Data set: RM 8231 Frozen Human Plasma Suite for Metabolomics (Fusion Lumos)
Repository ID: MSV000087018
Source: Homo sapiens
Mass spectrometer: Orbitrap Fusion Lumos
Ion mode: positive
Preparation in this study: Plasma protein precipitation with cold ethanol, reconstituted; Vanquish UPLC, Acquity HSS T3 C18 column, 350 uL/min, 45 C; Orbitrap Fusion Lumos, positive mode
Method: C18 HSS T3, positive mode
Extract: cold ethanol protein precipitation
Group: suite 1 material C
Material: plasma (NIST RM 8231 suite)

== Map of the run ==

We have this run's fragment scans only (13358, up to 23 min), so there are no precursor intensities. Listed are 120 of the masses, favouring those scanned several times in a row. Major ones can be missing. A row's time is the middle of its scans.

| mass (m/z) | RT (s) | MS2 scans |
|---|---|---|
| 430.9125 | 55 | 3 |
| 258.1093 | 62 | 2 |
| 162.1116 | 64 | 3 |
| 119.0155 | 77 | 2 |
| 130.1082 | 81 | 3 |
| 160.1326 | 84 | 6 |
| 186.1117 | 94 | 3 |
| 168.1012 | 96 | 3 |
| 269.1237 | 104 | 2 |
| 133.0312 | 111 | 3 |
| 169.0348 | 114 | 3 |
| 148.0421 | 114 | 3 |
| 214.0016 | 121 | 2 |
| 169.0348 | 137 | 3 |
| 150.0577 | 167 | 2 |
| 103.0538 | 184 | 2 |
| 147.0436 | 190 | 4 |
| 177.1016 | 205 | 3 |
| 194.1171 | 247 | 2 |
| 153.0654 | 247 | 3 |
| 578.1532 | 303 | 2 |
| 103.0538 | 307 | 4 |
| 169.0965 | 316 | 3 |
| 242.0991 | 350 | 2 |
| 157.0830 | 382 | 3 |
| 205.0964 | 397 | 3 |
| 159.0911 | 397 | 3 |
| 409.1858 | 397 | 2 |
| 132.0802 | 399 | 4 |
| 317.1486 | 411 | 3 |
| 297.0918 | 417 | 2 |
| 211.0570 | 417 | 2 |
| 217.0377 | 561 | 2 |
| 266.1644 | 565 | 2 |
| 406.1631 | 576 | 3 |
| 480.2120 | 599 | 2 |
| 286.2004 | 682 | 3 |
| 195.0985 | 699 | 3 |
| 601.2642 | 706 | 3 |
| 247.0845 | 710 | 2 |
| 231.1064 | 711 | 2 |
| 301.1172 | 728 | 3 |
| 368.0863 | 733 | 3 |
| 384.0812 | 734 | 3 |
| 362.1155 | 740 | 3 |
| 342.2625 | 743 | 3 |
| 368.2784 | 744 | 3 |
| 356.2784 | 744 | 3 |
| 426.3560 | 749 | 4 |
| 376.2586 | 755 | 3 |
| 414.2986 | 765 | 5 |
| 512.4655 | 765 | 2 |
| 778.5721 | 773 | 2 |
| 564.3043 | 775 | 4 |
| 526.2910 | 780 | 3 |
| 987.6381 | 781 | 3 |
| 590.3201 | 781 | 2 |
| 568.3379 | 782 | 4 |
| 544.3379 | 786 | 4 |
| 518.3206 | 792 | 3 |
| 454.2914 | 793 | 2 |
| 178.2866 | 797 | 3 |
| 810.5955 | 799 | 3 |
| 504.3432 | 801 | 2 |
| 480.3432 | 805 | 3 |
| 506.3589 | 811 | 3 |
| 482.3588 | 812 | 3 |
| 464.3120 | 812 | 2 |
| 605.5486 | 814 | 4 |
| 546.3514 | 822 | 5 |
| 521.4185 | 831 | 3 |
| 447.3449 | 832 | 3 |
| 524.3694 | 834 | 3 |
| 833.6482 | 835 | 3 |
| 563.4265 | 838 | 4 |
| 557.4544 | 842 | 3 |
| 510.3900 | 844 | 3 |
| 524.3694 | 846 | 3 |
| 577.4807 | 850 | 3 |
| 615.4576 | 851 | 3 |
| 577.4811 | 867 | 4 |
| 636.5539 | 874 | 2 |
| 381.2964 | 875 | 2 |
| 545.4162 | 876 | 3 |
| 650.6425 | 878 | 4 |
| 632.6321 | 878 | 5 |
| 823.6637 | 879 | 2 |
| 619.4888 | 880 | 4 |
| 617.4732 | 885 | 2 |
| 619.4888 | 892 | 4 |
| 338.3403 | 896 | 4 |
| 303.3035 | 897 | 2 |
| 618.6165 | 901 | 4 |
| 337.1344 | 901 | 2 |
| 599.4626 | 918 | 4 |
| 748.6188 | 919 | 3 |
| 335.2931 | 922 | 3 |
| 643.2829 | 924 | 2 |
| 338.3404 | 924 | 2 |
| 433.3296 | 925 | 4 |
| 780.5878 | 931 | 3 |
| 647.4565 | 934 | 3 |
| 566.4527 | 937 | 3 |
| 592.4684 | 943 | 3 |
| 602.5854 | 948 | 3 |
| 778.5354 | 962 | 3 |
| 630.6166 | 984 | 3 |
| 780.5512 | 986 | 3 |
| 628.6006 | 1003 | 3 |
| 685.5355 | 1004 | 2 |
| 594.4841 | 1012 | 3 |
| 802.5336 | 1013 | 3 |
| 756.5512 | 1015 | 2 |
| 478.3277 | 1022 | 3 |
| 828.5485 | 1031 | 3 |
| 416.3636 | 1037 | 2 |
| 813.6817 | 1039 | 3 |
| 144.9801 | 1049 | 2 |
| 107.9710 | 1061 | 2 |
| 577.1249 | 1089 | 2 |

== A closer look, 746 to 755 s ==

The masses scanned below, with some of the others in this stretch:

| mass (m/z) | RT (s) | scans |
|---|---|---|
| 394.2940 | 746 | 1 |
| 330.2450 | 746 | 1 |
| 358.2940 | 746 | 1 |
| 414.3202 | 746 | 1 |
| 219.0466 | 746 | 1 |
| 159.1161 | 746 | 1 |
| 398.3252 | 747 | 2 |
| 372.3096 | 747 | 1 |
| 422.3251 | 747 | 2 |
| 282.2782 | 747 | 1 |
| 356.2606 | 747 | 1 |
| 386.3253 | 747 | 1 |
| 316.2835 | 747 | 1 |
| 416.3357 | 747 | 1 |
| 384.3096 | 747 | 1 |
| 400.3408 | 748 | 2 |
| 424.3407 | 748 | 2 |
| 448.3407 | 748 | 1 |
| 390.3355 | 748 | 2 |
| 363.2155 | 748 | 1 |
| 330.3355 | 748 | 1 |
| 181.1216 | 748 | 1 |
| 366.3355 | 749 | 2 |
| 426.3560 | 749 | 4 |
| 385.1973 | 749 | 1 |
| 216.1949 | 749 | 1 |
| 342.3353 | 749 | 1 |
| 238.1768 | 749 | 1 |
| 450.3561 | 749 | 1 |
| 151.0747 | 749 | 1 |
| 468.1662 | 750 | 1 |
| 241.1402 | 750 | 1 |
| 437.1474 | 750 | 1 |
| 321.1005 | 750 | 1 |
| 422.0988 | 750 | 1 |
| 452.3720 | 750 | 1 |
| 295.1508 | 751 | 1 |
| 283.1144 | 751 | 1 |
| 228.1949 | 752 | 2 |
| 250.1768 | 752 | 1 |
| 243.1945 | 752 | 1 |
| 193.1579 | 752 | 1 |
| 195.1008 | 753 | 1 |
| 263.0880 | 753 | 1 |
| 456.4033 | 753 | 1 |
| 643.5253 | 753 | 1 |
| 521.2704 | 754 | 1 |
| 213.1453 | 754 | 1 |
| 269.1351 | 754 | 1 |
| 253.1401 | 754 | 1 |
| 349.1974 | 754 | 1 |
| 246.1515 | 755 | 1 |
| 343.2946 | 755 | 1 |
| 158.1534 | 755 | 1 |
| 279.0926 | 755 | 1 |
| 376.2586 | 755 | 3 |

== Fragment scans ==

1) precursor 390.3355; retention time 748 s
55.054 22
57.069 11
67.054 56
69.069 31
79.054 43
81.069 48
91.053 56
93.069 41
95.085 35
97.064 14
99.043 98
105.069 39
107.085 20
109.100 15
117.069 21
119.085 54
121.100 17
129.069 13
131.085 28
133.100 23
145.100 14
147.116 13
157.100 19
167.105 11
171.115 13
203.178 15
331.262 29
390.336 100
Likely the lipid FA 20:4 ester of choline (C25H44NO2, [M]+).
Fragment ions: m/z 55.054 C4H7+; m/z 57.069 C4H9+; m/z 67.054 C5H7+; m/z 69.069 C5H9+; m/z 79.054 C6H7+; m/z 81.069 C6H9+; m/z 91.053 C7H7+; m/z 93.069 C7H9+; m/z 95.085 C7H11+; m/z 97.064 C6H9O+; m/z 99.043 C5H7O2+; m/z 105.069 C8H9+; m/z 107.085 C8H11+; m/z 109.100 C8H13+; m/z 117.069 C9H9+; m/z 119.085 C9H11+; m/z 121.100 C9H13+; m/z 129.069 C10H9+; m/z 131.085 C10H11+; m/z 133.100 C10H13+; m/z 145.100 C11H13+; m/z 147.116 C11H15+; m/z 157.100 C12H13+; m/z 167.105 C10H15O2+; m/z 171.115 C13H15+; m/z 203.178 C15H23+; m/z 390.336 C25H44NO2+ (precursor)

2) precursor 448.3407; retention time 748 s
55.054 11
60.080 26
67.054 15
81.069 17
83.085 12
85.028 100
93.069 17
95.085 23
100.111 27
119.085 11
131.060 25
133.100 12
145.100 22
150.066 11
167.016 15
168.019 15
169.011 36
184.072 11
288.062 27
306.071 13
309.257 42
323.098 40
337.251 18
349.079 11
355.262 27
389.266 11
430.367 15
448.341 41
[M+H]+ of CAR 20:4, C27H45NO4 (rule-based lipid annotation). The chain is known only by its carbons and double bonds.
Fragment ions: m/z 55.054 C4H7+; m/z 60.080 C3H10N+; m/z 67.054 C5H7+; m/z 81.069 C6H9+; m/z 83.085 C6H11+; m/z 85.028 C4H5O2+; m/z 93.069 C7H9+; m/z 95.085 C7H11+; m/z 100.111 C6H14N+; m/z 119.085 C9H11+; m/z 133.100 C10H13+; m/z 145.100 C11H13+; m/z 150.066 C9H10O2+•; m/z 337.251 C24H33O+; m/z 389.266 C24H37O4+; m/z 448.341 C27H46NO4+ (precursor)

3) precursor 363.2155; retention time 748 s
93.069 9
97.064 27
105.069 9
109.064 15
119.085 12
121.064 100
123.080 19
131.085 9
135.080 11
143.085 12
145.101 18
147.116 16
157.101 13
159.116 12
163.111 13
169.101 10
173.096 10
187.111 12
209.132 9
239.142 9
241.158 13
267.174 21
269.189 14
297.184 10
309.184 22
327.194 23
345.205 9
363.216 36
[M+H]+, C21H30O5, CC12CCC(=O)C=C1CCC1C2C(O)CC2(C)C1CCC2(O)C(=O)CO, Hydrocortisone [level 2]. Compound class: Steroids and steroid derivatives.
Fragment ions: m/z 93.069 C7H9+; m/z 97.064 C6H9O+; m/z 105.069 C8H9+; m/z 109.064 C7H9O+; m/z 119.085 C9H11+; m/z 121.064 C8H9O+; m/z 123.080 C8H11O+; m/z 131.085 C10H11+; m/z 135.080 C9H11O+; m/z 143.085 C11H11+; m/z 145.101 C11H13+; m/z 147.116 C11H15+; m/z 157.101 C12H13+; m/z 159.116 C12H15+; m/z 163.111 C11H15O+; m/z 169.101 C13H13+; m/z 173.096 C12H13O+; m/z 187.111 C13H15O+; m/z 241.158 C17H21O+; m/z 327.194 C21H27O3+; m/z 363.216 C21H31O5+ (precursor)

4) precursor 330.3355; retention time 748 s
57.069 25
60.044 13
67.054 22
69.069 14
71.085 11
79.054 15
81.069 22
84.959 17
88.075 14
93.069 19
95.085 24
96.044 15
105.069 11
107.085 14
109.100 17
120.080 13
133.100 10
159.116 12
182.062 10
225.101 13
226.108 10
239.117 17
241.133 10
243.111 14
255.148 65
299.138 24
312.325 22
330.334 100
The ion is C20H44NO2+. This scan alone may not settle the call.

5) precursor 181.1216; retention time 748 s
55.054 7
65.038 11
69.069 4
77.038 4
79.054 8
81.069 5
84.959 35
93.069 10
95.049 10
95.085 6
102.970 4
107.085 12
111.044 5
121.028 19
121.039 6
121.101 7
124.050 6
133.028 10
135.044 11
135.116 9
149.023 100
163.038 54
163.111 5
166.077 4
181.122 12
The ion is C11H17O2+. This scan alone may not settle the call. Some main peaks are unassigned, so the spectrum may be mixed.

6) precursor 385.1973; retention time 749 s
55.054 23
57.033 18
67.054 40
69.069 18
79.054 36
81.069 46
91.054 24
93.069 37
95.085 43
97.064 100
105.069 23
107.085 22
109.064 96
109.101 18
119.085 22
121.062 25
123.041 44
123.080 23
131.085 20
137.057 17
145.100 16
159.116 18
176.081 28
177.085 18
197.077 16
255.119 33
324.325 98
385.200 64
Appears at about the same time as scan 3, and together they fit one molecule, C21H30O5, as [M+H]+ there and [M+Na]+ here. From this scan alone: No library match. No confident formula. Low-mass fragments fit 159.116 C12H15+, 145.100 C11H13+, 131.085 C10H11+, 123.080 C8H11O+, 119.085 C9H11+, 109.101 C8H13+, 109.064 C7H9O+, 107.085 C8H11+, 105.069 C8H9+, 97.064 C6H9O+, 95.085 C7H11+, 93.069 C7H9+, 91.054 C7H7+, 81.069 C6H9+, 79.054 C6H7+, 69.069 C5H9+, 67.054 C5H7+, 57.033 C3H5O+, 55.054 C4H7+. Often a marker: 91.054 (benzyl or tropylium); isomers are possible.

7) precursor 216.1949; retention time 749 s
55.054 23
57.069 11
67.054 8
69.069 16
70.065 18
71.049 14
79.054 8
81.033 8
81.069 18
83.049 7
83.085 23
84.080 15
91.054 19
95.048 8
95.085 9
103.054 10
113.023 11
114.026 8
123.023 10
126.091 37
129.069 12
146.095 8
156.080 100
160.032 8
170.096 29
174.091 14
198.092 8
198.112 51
The ion is C12H26NO2+. This scan alone may not settle the call.

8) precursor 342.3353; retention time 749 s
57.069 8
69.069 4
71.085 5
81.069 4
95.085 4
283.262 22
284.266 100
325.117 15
The ion is C21H44NO2+. Some main peaks are unassigned, so the spectrum may be mixed.

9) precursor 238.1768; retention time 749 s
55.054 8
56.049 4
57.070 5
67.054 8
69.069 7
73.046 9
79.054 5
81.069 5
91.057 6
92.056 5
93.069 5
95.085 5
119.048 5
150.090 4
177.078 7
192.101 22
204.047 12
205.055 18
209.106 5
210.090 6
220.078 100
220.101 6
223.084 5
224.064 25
The ion is C12H25NNaO2+. This ion alone may not settle the call. Some main peaks are unassigned, so the spectrum may be mixed.

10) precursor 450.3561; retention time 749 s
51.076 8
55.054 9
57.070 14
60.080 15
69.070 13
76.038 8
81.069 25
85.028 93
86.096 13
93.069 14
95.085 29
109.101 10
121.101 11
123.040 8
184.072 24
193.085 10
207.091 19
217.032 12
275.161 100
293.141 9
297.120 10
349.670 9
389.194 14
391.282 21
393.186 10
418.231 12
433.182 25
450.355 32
Level 3: CAR 20:3 | C27H47NO4 | [M+H]+.
Fragment ions: m/z 55.054 C4H7+; m/z 57.070 C4H9+; m/z 60.080 C3H10N+; m/z 69.070 C5H9+; m/z 76.038 C2H6NO2+; m/z 81.069 C6H9+; m/z 85.028 C4H5O2+; m/z 86.096 C5H12N+; m/z 93.069 C7H9+; m/z 95.085 C7H11+; m/z 109.101 C8H13+; m/z 121.101 C9H13+; m/z 193.085 C11H13O3+; m/z 391.282 C24H39O4+; m/z 450.355 C27H48NO4+ (precursor)

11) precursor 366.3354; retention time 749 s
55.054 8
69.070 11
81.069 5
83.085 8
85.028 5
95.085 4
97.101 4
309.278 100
The ion is C23H44NO2+.
Fragment ions: m/z 55.054 C4H7+; m/z 69.070 C5H9+; m/z 81.069 C6H9+; m/z 83.085 C6H11+; m/z 85.028 C4H5O2+; m/z 95.085 C7H11+; m/z 97.101 C7H13+; m/z 309.278 C20H37O2+

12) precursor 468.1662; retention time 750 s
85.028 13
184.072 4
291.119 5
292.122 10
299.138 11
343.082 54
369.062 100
Ion C21H27N5NaO4S+, likely [M+Na]+ of C21H27N5O4S; structure open.

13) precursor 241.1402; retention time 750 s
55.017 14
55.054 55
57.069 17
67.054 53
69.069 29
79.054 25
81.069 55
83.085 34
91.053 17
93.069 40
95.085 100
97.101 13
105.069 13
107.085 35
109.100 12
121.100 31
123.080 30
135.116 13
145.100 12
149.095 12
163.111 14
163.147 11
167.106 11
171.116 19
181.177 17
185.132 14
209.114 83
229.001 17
Ion C11H22NaO4+, likely [M+Na]+ of C11H22O4; structure open.
Fragment ions: m/z 55.017 C3H3O+; m/z 55.054 C4H7+; m/z 57.069 C4H9+; m/z 67.054 C5H7+; m/z 69.069 C5H9+; m/z 79.054 C6H7+; m/z 81.069 C6H9+; m/z 83.085 C6H11+; m/z 91.053 C7H7+; m/z 93.069 C7H9+; m/z 95.085 C7H11+; m/z 97.101 C7H13+; m/z 105.069 C8H9+; m/z 107.085 C8H11+; m/z 109.100 C8H13+; m/z 121.100 C9H13+; m/z 123.080 C8H11O+; m/z 135.116 C10H15+; m/z 145.100 C11H13+; m/z 149.095 C10H13O+; m/z 163.111 C11H15O+; m/z 167.106 C10H15O2+; m/z 209.114 C10H18NaO3+

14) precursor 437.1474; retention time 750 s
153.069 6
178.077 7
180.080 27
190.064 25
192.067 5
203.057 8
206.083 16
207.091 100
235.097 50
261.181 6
Level 2: Losartan carboxylic acid | C22H21ClN6O2 | [M+H]+ | CCCCc1nc(Cl)c(C(=O)O)n1Cc1ccc(-c2ccccc2-c2nn[nH]n2)cc1.
Fragment ions: m/z 153.069 C12H9+; m/z 180.080 C13H10N+; m/z 190.064 C14H8N+; m/z 203.057 C8H12ClN2O2+; m/z 206.083 C14H10N2+•; m/z 207.091 C14H11N2+; m/z 235.097 C14H11N4+

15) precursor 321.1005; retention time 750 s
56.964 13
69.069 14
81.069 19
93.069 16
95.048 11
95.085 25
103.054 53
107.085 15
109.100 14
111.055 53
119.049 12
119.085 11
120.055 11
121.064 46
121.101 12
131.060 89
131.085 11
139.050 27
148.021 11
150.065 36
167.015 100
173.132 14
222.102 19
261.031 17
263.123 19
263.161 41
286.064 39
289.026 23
Ion C14H17N4O3S+, likely [M+H]+ of C14H16N4O3S; structure open.
Structure candidates for C14H16N4O3S [M+H]+, most likely first: Cc1cnc(C(=O)NCCc2ccc(S(N)(=O)=O)cc2)cn1, p=48%; Cc1cncc(C(=O)NCCc2ccc(S(N)(=O)=O)cc2)n1, p=14%; none of these, p=38%
Fragment ions: m/z 69.069 C5H9+; m/z 81.069 C6H9+; m/z 93.069 C7H9+; m/z 95.048 C6H7O+; m/z 95.085 C7H11+; m/z 103.054 C8H7+; m/z 107.085 C8H11+; m/z 109.100 C8H13+; m/z 111.055 C5H7N2O+; m/z 119.049 C8H7O+; m/z 119.085 C9H11+; m/z 120.055 C6H6N3+; m/z 121.064 C8H9O+; m/z 121.101 C9H13+; m/z 131.060 C8H7N2+; m/z 131.085 C10H11+; m/z 139.050 C6H7N2O2+; m/z 148.021 C8H6NS+; m/z 150.065 C7H8N3O+; m/z 167.015 C8H7O2S+; m/z 222.102 C14H12N3+; m/z 261.031 C12H9N2O3S+; m/z 286.064 C14H12N3O2S+

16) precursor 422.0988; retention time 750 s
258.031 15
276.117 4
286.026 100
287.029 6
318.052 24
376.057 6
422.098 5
O-Des[2-aminoethyl]-O-carboxymethyl dehydroamlodipine, CCOC(=O)c1c(COCC(=O)O)nc(C)c(C(=O)OC)c1-c1ccccc1Cl; C20H20ClNO7, [M+H]+. No standard was run.

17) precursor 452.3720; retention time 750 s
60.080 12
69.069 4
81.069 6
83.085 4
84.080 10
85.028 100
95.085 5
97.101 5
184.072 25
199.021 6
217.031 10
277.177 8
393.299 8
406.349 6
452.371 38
Level 3: CAR 20:2 | C27H49NO4 | [M+H]+.
Fragment ions: m/z 60.080 C3H10N+; m/z 69.069 C5H9+; m/z 81.069 C6H9+; m/z 83.085 C6H11+; m/z 84.080 C5H10N+; m/z 85.028 C4H5O2+; m/z 95.085 C7H11+; m/z 97.101 C7H13+; m/z 393.299 C24H41O4+; m/z 452.371 C27H50NO4+ (precursor)

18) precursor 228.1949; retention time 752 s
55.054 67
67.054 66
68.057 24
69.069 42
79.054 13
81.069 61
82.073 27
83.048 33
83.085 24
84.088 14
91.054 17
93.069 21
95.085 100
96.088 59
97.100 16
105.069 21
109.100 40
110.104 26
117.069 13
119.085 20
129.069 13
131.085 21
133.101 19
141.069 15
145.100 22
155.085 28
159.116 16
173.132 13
Tentative composition C13H26NO2+.
Fragment ions: m/z 55.054 C4H7+; m/z 67.054 C5H7+; m/z 69.069 C5H9+; m/z 79.054 C6H7+; m/z 81.069 C6H9+; m/z 83.048 C5H7O+; m/z 83.085 C6H11+; m/z 91.054 C7H7+; m/z 93.069 C7H9+; m/z 95.085 C7H11+; m/z 97.100 C7H13+; m/z 105.069 C8H9+; m/z 109.100 C8H13+; m/z 117.069 C9H9+; m/z 119.085 C9H11+; m/z 133.101 C10H13+

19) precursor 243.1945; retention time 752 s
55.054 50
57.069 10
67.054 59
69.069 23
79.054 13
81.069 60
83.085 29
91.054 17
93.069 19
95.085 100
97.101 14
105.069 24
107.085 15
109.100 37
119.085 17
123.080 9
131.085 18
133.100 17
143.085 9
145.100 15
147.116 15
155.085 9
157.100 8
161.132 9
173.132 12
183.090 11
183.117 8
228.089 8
Ion C14H27O3+, likely [M+H]+ of C14H26O3; structure open.
Fragment ions: m/z 55.054 C4H7+; m/z 57.069 C4H9+; m/z 67.054 C5H7+; m/z 69.069 C5H9+; m/z 79.054 C6H7+; m/z 81.069 C6H9+; m/z 83.085 C6H11+; m/z 91.054 C7H7+; m/z 93.069 C7H9+; m/z 95.085 C7H11+; m/z 97.101 C7H13+; m/z 105.069 C8H9+; m/z 107.085 C8H11+; m/z 109.100 C8H13+; m/z 119.085 C9H11+; m/z 123.080 C8H11O+; m/z 131.085 C10H11+; m/z 133.100 C10H13+; m/z 145.100 C11H13+; m/z 147.116 C11H15+; m/z 161.132 C12H17+; m/z 173.132 C13H17+

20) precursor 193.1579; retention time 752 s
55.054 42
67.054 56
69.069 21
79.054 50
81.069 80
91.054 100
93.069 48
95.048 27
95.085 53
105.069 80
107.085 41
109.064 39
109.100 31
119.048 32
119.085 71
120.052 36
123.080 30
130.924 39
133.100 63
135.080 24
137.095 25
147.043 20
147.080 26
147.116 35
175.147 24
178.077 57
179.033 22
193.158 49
The ion is C13H21O+.
Fragment ions: m/z 55.054 C4H7+; m/z 67.054 C5H7+; m/z 69.069 C5H9+; m/z 79.054 C6H7+; m/z 81.069 C6H9+; m/z 91.054 C7H7+; m/z 93.069 C7H9+; m/z 95.048 C6H7O+; m/z 95.085 C7H11+; m/z 105.069 C8H9+; m/z 107.085 C8H11+; m/z 109.064 C7H9O+; m/z 109.100 C8H13+; m/z 119.085 C9H11+; m/z 123.080 C8H11O+; m/z 133.100 C10H13+; m/z 135.080 C9H11O+; m/z 137.095 C9H13O+; m/z 147.116 C11H15+; m/z 175.147 C13H19+; m/z 193.158 C13H21O+ (precursor)

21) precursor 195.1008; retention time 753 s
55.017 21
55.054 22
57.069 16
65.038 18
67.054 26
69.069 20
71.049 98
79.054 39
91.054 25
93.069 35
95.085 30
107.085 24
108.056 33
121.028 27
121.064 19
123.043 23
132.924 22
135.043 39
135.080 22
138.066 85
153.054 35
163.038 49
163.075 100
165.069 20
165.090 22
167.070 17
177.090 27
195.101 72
The ion is C11H15O3+.
Fragment ions: m/z 55.017 C3H3O+; m/z 55.054 C4H7+; m/z 57.069 C4H9+; m/z 65.038 C5H5+; m/z 67.054 C5H7+; m/z 69.069 C5H9+; m/z 71.049 C4H7O+; m/z 79.054 C6H7+; m/z 91.054 C7H7+; m/z 93.069 C7H9+; m/z 95.085 C7H11+; m/z 107.085 C8H11+; m/z 108.056 C7H8O+•; m/z 121.028 C7H5O2+; m/z 121.064 C8H9O+; m/z 123.043 C7H7O2+; m/z 135.043 C8H7O2+; m/z 135.080 C9H11O+; m/z 153.054 C8H9O3+; m/z 163.075 C10H11O2+; m/z 165.090 C10H13O2+; m/z 177.090 C11H13O2+; m/z 195.101 C11H15O3+ (precursor)

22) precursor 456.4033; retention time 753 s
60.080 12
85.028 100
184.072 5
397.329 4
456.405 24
Fragments are those of a acylcarnitine. Mass fits CAR 20:0, C27H53NO4, as [M+H]+.
Fragment ions: m/z 60.080 C3H10N+; m/z 85.028 C4H5O2+; m/z 397.329 C24H45O4+; m/z 456.405 C27H54NO4+ (precursor)

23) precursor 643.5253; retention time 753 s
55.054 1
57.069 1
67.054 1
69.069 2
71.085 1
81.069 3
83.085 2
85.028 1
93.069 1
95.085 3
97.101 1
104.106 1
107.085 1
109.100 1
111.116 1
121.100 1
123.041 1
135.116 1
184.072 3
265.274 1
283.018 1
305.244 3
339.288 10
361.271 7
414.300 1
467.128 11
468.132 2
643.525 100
The ion is C39H72NaO5+. Class: Glycerolipids.
Fragment ions: m/z 55.054 C4H7+; m/z 57.069 C4H9+; m/z 67.054 C5H7+; m/z 69.069 C5H9+; m/z 71.085 C5H11+; m/z 81.069 C6H9+; m/z 83.085 C6H11+; m/z 85.028 C4H5O2+; m/z 93.069 C7H9+; m/z 95.085 C7H11+; m/z 97.101 C7H13+; m/z 107.085 C8H11+; m/z 109.100 C8H13+; m/z 111.116 C8H15+; m/z 121.100 C9H13+; m/z 123.041 C5H8NaO2+; m/z 135.116 C10H15+; m/z 339.288 C21H39O3+; m/z 361.271 C23H37O3+; m/z 643.525 C39H72NaO5+ (precursor)

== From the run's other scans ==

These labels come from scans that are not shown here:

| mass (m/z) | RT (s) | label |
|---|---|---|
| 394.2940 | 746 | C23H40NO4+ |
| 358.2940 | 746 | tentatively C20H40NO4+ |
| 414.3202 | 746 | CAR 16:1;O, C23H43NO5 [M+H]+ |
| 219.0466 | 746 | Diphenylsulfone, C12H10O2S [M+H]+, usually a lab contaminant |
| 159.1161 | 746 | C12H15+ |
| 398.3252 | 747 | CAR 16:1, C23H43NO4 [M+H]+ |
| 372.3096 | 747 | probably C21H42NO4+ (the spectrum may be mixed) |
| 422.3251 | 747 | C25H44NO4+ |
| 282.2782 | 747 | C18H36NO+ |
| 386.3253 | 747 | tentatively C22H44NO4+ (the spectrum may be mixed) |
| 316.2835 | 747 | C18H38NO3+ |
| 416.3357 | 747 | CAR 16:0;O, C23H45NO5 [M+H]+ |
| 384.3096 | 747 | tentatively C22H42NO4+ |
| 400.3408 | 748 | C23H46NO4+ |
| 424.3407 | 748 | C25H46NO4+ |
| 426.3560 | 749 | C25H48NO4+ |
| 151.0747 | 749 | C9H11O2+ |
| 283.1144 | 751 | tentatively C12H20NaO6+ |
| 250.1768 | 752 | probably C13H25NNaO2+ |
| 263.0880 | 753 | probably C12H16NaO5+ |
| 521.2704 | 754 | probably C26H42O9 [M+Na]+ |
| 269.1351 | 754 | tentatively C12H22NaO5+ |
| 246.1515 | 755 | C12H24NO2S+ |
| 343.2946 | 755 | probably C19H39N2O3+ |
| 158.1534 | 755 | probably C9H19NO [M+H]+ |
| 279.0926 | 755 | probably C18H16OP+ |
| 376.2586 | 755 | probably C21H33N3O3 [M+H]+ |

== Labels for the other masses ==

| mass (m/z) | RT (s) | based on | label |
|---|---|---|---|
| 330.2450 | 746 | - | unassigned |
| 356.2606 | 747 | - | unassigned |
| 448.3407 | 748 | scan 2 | CAR 20:4, C27H45NO4 [M+H]+ |
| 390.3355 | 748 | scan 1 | likely FA 20:4 ester of choline, C25H44NO2 [M]+ |
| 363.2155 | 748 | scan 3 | putatively Hydrocortisone, C21H30O5 [M+H]+ |
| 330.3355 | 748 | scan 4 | probably C20H44NO2+ |
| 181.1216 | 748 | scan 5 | probably C11H17O2+ (the spectrum may be mixed) |
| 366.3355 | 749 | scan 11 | C23H44NO2+ |
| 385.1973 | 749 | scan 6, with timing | probably [M+Na]+ of the molecule that gives 363.2155 (putatively Hydrocortisone) |
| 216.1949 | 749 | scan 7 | probably C12H26NO2+ |
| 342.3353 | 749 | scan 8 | probably C21H44NO2+ (the spectrum may be mixed) |
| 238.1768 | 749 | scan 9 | probably C12H25NNaO2+ (the spectrum may be mixed) |
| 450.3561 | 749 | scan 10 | CAR 20:3, C27H47NO4 [M+H]+ |
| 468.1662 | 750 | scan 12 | probably C21H27N5O4S [M+Na]+ |
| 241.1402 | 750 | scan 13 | probably C11H22O4 [M+Na]+ |
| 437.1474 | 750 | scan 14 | putatively Losartan carboxylic acid, C22H21ClN6O2 [M+H]+ |
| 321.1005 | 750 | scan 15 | probably C14H16N4O3S [M+H]+ |
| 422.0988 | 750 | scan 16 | likely O-Des[2-aminoethyl]-O-carboxymethyl dehydroamlodipine, C20H20ClNO7 [M+H]+ |
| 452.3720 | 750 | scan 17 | CAR 20:2, C27H49NO4 [M+H]+ |
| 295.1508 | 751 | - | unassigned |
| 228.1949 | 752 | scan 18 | tentatively C13H26NO2+ |
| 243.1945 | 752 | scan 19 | probably C14H26O3 [M+H]+ |
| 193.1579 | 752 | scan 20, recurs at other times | C13H21O+ (perhaps background, or a peak's tail) |
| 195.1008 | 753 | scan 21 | C11H15O3+ |
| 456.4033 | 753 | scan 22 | CAR 20:0, C27H53NO4 [M+H]+ |
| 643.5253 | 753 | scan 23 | C39H72NaO5+ |
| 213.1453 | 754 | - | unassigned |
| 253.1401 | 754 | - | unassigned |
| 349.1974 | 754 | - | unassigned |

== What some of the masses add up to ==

- At 748 s, 2 masses probably come from one molecule, putatively Hydrocortisone (C21H30O5): 363.2155 [M+H]+ and 385.1973 [M+Na]+.